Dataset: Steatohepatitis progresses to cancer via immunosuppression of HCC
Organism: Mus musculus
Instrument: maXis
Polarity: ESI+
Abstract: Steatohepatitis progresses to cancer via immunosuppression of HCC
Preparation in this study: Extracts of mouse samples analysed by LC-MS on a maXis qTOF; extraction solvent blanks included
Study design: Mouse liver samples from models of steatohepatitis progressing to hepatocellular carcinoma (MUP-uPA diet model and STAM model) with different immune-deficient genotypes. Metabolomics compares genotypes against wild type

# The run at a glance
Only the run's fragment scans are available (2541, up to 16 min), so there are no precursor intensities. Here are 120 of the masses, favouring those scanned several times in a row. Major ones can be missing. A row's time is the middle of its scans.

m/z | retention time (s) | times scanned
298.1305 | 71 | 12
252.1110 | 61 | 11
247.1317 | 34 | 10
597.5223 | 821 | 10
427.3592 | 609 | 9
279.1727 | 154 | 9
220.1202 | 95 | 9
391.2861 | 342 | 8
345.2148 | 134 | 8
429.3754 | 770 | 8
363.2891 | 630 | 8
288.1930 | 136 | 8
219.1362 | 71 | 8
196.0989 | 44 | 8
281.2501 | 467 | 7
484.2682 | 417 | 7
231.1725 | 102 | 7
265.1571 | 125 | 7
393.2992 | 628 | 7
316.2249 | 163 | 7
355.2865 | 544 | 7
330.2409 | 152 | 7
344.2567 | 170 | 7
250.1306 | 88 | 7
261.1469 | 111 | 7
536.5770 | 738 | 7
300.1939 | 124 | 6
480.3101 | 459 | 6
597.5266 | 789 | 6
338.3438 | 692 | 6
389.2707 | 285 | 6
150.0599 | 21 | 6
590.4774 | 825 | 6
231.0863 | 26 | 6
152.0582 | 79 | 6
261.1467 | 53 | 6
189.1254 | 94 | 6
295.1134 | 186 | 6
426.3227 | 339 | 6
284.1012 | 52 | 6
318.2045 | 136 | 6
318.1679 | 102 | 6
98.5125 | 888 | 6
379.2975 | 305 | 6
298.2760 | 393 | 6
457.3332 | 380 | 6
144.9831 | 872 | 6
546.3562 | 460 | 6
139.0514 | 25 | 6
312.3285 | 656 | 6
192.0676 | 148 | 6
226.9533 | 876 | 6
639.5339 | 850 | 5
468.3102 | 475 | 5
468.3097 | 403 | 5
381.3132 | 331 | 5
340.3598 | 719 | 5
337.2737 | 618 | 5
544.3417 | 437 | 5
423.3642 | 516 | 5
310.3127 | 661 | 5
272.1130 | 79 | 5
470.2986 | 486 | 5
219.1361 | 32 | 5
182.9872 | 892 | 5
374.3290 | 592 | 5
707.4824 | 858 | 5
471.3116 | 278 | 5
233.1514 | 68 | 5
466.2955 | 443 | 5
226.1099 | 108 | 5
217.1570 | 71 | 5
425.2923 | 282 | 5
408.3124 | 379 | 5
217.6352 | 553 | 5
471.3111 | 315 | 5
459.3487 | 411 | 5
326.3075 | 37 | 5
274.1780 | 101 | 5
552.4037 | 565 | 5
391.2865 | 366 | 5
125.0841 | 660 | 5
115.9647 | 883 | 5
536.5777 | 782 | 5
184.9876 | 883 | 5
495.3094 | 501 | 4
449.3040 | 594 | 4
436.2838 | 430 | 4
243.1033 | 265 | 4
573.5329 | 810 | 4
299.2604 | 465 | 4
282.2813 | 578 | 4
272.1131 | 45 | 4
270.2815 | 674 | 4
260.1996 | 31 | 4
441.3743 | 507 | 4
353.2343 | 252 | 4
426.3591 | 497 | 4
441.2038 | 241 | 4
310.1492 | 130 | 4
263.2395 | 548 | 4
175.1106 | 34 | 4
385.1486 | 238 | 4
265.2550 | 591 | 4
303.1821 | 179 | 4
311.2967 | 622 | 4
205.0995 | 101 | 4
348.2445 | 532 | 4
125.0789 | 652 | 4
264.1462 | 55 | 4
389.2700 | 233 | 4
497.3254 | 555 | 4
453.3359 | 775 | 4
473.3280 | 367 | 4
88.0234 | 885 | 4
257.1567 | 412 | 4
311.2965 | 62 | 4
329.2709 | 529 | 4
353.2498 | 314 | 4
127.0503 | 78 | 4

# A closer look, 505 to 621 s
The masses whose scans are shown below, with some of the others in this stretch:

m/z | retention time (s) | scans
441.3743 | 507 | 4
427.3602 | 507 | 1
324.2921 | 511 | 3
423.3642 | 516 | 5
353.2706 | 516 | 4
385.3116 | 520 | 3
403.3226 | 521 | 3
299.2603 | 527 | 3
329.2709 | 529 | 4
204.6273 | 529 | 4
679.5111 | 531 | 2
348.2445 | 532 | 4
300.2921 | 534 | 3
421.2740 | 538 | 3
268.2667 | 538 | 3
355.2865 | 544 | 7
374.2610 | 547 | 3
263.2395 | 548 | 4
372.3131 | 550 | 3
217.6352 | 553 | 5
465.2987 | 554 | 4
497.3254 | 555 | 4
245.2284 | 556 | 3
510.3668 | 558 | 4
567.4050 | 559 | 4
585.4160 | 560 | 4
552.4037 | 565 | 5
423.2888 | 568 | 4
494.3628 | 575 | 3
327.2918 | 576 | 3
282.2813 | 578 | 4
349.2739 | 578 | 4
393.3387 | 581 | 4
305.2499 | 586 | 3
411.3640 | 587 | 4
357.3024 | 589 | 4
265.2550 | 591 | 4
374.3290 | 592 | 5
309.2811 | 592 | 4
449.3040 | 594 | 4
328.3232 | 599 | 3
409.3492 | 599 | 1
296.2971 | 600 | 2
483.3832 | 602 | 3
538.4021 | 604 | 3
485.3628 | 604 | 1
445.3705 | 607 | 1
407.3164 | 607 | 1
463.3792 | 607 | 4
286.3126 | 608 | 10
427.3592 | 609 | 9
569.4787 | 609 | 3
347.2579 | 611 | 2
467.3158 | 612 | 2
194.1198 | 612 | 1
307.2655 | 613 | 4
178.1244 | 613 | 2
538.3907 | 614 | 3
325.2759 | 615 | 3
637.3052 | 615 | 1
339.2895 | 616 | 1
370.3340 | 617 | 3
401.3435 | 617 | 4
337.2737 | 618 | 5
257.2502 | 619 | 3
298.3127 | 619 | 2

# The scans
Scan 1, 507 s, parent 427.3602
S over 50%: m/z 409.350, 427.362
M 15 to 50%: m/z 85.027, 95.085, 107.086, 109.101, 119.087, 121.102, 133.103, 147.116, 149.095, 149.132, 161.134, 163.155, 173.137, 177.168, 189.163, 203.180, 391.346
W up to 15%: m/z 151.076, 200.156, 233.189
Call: C29H47O2+; most likely C29H46O2 as [M+H]+. No structure assigned. Confidence 0.85.
Annotated peaks: m/z 427.362 C29H47O2+ (precursor); m/z 409.350 C29H45O+ (H2O lost); m/z 233.189 C16H25O+ (C13H22O lost); m/z 203.180 C15H23+; m/z 189.163 C14H21+; m/z 161.134 C12H17+; m/z 151.076 C9H11O2+; m/z 149.132 C11H17+; m/z 147.116 C11H15+; m/z 133.103 C10H13+; m/z 121.102 C9H13+; m/z 119.087 C9H11+; m/z 109.101 C8H13+; m/z 107.086 C8H11+; m/z 95.085 C7H11+; m/z 85.027 C4H5O2+
Chance of each structure for C29H46O2 [M+H]+: C=C(C)C1CCC2(C=O)CCC3C(CCC4C3(C)CCC3C(C)(C)C(O)CCC34C)C12: 0.16; CC1(C)CCC2(O)CCC3(C)C(=CCC4C5(C)CCC(=O)C(C)(C)C5CCC43C)C2C1: 0.06; C=C(C)C1CCC2(C)C1CCC1(C)C2CCC2C3(C)CCC(O)C(=C)C3C(O)CC21C: 0.03; not listed: 0.75

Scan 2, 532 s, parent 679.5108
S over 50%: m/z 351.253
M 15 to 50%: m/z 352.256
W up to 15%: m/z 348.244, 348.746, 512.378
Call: A weak lead: MG 16:1, C19H36O4, [2M+Na]+. This ion alone may not settle the call. Confidence 0.62.

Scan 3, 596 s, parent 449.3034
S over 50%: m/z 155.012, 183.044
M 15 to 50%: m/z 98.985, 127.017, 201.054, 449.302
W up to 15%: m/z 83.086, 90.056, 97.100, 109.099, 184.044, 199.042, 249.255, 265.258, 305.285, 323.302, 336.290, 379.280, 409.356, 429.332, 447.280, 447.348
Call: Ion formula probably C23H46O6P+. Confidence 0.58.
Annotated peaks: m/z 449.302 C23H46O6P+ (precursor); m/z 305.285 C21H37O+; m/z 98.985 H4O4P+; m/z 97.100 C7H13+; m/z 83.086 C6H11+
Chance of each structure for C23H45O6P [M+H]+: CCCCCC=CCC=CCCCCCCCCOCC(O)COP(=O)(O)OCC (in silico): 0.10; CCCCCCCCC=CCCCCCCCC1OCC(COP(=O)(OC)OC)O1: 0.05; not listed: 0.85

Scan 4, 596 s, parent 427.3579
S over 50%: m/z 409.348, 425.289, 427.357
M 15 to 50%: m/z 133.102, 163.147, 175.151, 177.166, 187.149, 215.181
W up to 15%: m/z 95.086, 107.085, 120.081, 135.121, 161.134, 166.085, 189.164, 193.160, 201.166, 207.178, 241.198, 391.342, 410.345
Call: Precursor loses H2O to 409.348.

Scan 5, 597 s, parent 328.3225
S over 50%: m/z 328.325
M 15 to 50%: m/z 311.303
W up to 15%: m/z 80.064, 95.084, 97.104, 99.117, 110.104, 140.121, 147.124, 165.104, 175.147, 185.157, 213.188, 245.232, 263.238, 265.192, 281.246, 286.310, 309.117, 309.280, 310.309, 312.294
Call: Ion formula probably C20H42NO2+.

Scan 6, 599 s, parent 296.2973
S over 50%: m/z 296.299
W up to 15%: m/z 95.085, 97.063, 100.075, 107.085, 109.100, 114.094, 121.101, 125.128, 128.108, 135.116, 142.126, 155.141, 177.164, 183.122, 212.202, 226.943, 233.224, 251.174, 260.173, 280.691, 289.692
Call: Ion formula probably C19H38NO+. This scan alone may not settle the call.

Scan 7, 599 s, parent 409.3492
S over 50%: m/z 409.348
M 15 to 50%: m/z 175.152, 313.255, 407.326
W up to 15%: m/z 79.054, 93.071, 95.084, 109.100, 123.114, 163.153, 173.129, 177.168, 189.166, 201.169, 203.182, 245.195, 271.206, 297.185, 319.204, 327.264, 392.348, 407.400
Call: Ion formula probably C29H45O+. This scan alone may not settle the call.

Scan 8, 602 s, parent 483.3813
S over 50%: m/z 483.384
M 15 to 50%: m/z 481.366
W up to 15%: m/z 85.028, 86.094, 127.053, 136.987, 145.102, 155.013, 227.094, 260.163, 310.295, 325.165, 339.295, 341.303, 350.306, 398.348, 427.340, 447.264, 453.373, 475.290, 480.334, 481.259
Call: Ion formula probably C30H52NaO3+. This scan alone may not settle the call.

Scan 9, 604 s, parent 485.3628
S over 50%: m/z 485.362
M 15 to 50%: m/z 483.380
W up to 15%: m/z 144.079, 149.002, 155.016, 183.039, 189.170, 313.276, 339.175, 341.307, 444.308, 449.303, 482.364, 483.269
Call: Ion formula C29H50NaO4+; adduct and structure open. This ion alone may not settle the call.

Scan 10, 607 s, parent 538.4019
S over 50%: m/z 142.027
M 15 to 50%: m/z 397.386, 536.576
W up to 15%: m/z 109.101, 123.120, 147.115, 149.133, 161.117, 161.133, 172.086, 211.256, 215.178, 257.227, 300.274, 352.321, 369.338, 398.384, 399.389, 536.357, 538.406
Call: [M+H]+ of C31H56NO4P; a weak lead is CCC(CCC(C)C1CCC2C3CC=C4CC(OP(=O)(O)OCCN)CCC4(C)C3CCC12C)C(C)C or something close to it. Confidence 0.58. Class: Steroids and steroid derivatives.
Annotated peaks: m/z 538.406 C31H57NO4P+ (precursor); m/z 398.384 C28H48N+ (C3H9O4P lost); m/z 397.386 C29H49+ (C2H8NO4P lost); m/z 257.227 C19H29+; m/z 215.178 C16H23+; m/z 161.133 C12H17+; m/z 149.133 C11H17+; m/z 142.027 C2H9NO4P+
Chance of each structure: CCC(CCC(C)C1CCC2C3CC=C4CC(OP(=O)(O)OCCN)CCC4(C)C3CCC12C)C(C)C as [M+H]+: 0.42; C=COP(=O)(OCC)OC1CCC2(C)C(=CCC3C2CCC2(C)C(C(C)CCCC(C)C)CCC32)C1 as [M+NH4]+: 0.04; not listed: 0.54

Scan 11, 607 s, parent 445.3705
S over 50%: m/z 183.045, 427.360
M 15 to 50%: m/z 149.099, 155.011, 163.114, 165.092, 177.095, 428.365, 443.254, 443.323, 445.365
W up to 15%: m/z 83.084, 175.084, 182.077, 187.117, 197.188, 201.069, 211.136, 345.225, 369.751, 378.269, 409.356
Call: Ion formula probably C29H49O3+.

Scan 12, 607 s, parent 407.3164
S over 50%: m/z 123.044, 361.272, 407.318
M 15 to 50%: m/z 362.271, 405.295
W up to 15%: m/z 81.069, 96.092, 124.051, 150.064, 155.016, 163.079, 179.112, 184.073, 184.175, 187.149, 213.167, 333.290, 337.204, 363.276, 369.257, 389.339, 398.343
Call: Ion formula probably C25H43O4+. Confidence 0.57.
Annotated peaks: m/z 407.318 C25H43O4+ (precursor); m/z 361.272 C23H37O3+ (C2H6O lost); m/z 213.167 C16H21+; m/z 187.149 C14H19+; m/z 123.044 C7H7O2+; m/z 81.069 C6H9+

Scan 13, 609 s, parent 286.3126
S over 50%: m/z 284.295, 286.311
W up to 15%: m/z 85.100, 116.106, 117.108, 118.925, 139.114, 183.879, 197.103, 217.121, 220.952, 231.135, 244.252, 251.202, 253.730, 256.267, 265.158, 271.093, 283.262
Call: Ion formula probably C18H40NO+. This scan alone may not settle the call.

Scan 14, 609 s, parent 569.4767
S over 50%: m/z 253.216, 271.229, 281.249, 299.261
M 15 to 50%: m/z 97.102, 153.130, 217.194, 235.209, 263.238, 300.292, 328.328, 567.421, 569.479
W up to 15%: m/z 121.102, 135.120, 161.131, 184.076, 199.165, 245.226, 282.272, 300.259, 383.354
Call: Ion formula probably C34H65O6+. Confidence 0.69.
Annotated peaks: m/z 569.479 C34H65O6+ (precursor); m/z 383.354 C24H47O3+ (C10H18O3 lost); m/z 299.261 C18H35O3+; m/z 281.249 C18H33O2+; m/z 271.229 C16H31O3+; m/z 263.238 C18H31O+; m/z 253.216 C16H29O2+; m/z 245.226 C18H29+; m/z 235.209 C16H27O+; m/z 217.194 C16H25+; m/z 153.130 C10H17O+; m/z 121.102 C9H13+; m/z 97.102 C7H13+

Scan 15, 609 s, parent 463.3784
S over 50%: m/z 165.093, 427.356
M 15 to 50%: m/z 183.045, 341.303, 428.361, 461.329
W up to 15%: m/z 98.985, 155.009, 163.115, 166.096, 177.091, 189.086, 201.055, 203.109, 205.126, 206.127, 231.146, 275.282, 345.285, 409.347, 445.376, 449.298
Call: Ion formula probably C29H51O4+. Confidence 0.58.
Annotated peaks: m/z 427.356 C29H47O2+ (2 H2O lost); m/z 409.347 C29H45O+ (3 H2O lost); m/z 341.303 C21H41O3+ (C8H10O lost); m/z 203.109 C13H15O2+; m/z 177.091 C11H13O2+; m/z 165.093 C10H13O2+

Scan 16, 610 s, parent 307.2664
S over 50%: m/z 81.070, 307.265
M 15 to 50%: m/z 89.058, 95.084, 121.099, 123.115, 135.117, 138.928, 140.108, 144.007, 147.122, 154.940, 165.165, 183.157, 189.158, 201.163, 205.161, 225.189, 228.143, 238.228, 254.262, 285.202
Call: Ion formula probably C20H35O2+. Some main peaks are unassigned, so the spectrum may be mixed.

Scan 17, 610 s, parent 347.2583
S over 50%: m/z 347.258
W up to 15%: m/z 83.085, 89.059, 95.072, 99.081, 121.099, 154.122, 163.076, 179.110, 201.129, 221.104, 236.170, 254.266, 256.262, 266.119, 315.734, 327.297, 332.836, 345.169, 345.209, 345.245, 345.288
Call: Ion formula probably C20H36NaO3+. This scan alone may not settle the call.

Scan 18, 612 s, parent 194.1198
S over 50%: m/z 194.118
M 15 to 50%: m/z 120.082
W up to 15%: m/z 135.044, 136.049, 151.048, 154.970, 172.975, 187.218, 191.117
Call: Ion formula C11H16NO2+; adduct and structure open. This scan alone may not settle the call.

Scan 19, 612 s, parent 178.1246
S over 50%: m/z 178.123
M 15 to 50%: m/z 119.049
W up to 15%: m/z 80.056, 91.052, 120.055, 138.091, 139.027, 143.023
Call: Ion formula probably C11H16NO+.

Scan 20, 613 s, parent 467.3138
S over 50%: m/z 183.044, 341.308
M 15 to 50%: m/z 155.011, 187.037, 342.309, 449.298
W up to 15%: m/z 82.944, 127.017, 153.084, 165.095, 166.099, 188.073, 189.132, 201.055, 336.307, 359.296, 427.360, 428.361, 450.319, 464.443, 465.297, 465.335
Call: C23H48O7P+; most likely C23H47O7P as [M+H]+. No structure assigned.

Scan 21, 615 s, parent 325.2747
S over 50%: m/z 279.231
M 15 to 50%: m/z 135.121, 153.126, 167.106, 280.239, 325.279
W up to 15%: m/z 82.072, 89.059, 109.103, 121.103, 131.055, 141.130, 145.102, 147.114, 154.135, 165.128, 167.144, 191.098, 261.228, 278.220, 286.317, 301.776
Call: Ion formula probably C20H37O3+. Confidence 0.83.
Annotated peaks: m/z 325.279 C20H37O3+ (precursor); m/z 279.231 C18H31O2+ (C2H6O lost); m/z 167.144 C11H19O+ (C9H18O2 lost); m/z 167.106 C10H15O2+ (C10H22O lost); m/z 165.128 C11H17O+ (C9H20O2 lost); m/z 153.126 C10H17O+ (C10H20O2 lost); m/z 145.102 C11H13+; m/z 141.130 C9H17O+ (C11H20O2 lost); m/z 121.103 C9H13+; m/z 109.103 C8H13+

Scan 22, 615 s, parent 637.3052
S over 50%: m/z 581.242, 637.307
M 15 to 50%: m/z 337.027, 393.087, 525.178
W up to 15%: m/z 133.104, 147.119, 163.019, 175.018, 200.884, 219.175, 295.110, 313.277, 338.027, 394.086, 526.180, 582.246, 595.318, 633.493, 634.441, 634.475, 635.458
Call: Ion formula probably C33H51O8P2+. Confidence 0.58.
Annotated peaks: m/z 637.307 C33H51O8P2+ (precursor); m/z 581.242 C29H43O8P2+ (C4H8 lost); m/z 525.178 C25H35O8P2+ (C8H16 lost); m/z 393.087 C15H23O8P2+; m/z 313.277 C19H37O3+; m/z 219.175 C15H23O+; m/z 147.119 C11H15+; m/z 133.104 C10H13+
Chance of each structure for C33H50O8P2 [M+H]+: CC(C)(C)c1ccc(OP2(=O)OCC3(CO2)COP(=O)(Oc2ccc(C(C)(C)C)cc2C(C)(C)C)OC3)c(C(C)(C)C)c1: 0.47; not listed: 0.53

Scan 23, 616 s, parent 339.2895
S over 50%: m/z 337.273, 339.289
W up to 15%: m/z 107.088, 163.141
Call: Ion formula probably C21H39O3+. This scan alone may not settle the call.

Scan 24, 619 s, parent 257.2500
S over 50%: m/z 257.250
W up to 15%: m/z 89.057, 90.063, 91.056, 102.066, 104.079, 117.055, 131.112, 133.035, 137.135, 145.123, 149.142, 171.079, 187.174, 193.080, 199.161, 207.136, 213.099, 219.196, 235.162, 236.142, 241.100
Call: Ion formula probably C16H33O2+. This scan alone may not settle the call.

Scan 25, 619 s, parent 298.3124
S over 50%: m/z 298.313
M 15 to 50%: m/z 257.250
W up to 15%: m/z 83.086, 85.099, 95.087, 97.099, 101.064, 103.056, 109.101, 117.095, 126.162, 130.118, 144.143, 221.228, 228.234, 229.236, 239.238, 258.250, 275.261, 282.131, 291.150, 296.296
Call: Ion formula probably C19H40NO+.

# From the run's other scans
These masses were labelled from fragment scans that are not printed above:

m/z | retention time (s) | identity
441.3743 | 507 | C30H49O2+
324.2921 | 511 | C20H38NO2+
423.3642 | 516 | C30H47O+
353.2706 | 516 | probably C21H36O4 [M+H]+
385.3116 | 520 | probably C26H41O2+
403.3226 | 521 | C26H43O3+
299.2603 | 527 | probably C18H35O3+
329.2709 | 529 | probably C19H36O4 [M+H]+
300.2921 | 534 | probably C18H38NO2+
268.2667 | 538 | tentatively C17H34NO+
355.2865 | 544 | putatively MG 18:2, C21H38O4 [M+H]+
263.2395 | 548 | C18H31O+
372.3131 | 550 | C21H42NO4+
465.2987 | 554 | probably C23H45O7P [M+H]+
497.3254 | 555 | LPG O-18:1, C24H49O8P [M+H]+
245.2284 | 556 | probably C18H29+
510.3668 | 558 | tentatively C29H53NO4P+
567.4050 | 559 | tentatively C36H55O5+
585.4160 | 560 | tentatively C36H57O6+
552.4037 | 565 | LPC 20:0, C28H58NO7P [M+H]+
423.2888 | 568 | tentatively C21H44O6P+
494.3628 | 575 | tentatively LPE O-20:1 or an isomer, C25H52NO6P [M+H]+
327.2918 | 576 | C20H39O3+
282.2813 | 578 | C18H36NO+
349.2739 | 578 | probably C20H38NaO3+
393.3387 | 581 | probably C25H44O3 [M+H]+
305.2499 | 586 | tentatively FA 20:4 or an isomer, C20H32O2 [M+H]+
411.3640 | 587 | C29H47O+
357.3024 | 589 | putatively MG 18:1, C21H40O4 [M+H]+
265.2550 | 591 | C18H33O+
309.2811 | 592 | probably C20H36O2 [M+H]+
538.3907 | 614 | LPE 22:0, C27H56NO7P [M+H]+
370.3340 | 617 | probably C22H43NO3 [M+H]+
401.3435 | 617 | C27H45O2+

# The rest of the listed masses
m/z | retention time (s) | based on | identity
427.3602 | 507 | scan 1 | probably C29H46O2 [M+H]+
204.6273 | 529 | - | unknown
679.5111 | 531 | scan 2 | tentatively MG 16:1, C19H36O4 [2M+Na]+
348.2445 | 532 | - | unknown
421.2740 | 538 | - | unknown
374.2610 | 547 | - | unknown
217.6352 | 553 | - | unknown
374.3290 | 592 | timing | probably [M+NH4]+ of the molecule that gives 357.3024 (putatively MG 18:1)
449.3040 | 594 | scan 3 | tentatively C23H46O6P+
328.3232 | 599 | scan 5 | tentatively C20H42NO2+
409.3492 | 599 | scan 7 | tentatively C29H45O+
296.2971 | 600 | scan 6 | tentatively C19H38NO+
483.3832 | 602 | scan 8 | tentatively C30H52NaO3+
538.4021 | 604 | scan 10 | tentatively CCC(CCC(C)C1CCC2C3CC=C4CC(OP(=O)(O)OCCN)CCC4(C)C3CCC12C)C(C)C or an isomer, C31H56NO4P [M+H]+
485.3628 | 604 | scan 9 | probably C29H50NaO4+
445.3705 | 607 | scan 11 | tentatively C29H49O3+
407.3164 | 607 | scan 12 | tentatively C25H43O4+
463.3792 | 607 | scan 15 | tentatively C29H51O4+
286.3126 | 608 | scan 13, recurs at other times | tentatively C18H40NO+ (perhaps background, or a peak's tail)
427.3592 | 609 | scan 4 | unknown
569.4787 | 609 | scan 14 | tentatively C34H65O6+
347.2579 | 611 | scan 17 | tentatively C20H36NaO3+
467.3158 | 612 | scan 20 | probably C23H47O7P [M+H]+
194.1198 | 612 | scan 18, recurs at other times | probably C11H16NO2+ (perhaps background, or a peak's tail)
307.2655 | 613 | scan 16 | tentatively C20H35O2+ (the spectrum may be mixed)
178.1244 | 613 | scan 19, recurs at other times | tentatively C11H16NO+ (perhaps background, or a peak's tail)
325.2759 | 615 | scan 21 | tentatively C20H37O3+
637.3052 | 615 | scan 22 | tentatively C33H51O8P2+
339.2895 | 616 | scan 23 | tentatively C21H39O3+
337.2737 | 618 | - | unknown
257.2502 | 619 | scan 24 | tentatively C16H33O2+
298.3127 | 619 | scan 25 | tentatively C19H40NO+

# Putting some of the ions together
- At 589 s, 2 masses probably come from one molecule, putatively MG 18:1 (C21H40O4): 357.3024 [M+H]+ and 374.3290 [M+NH4]+.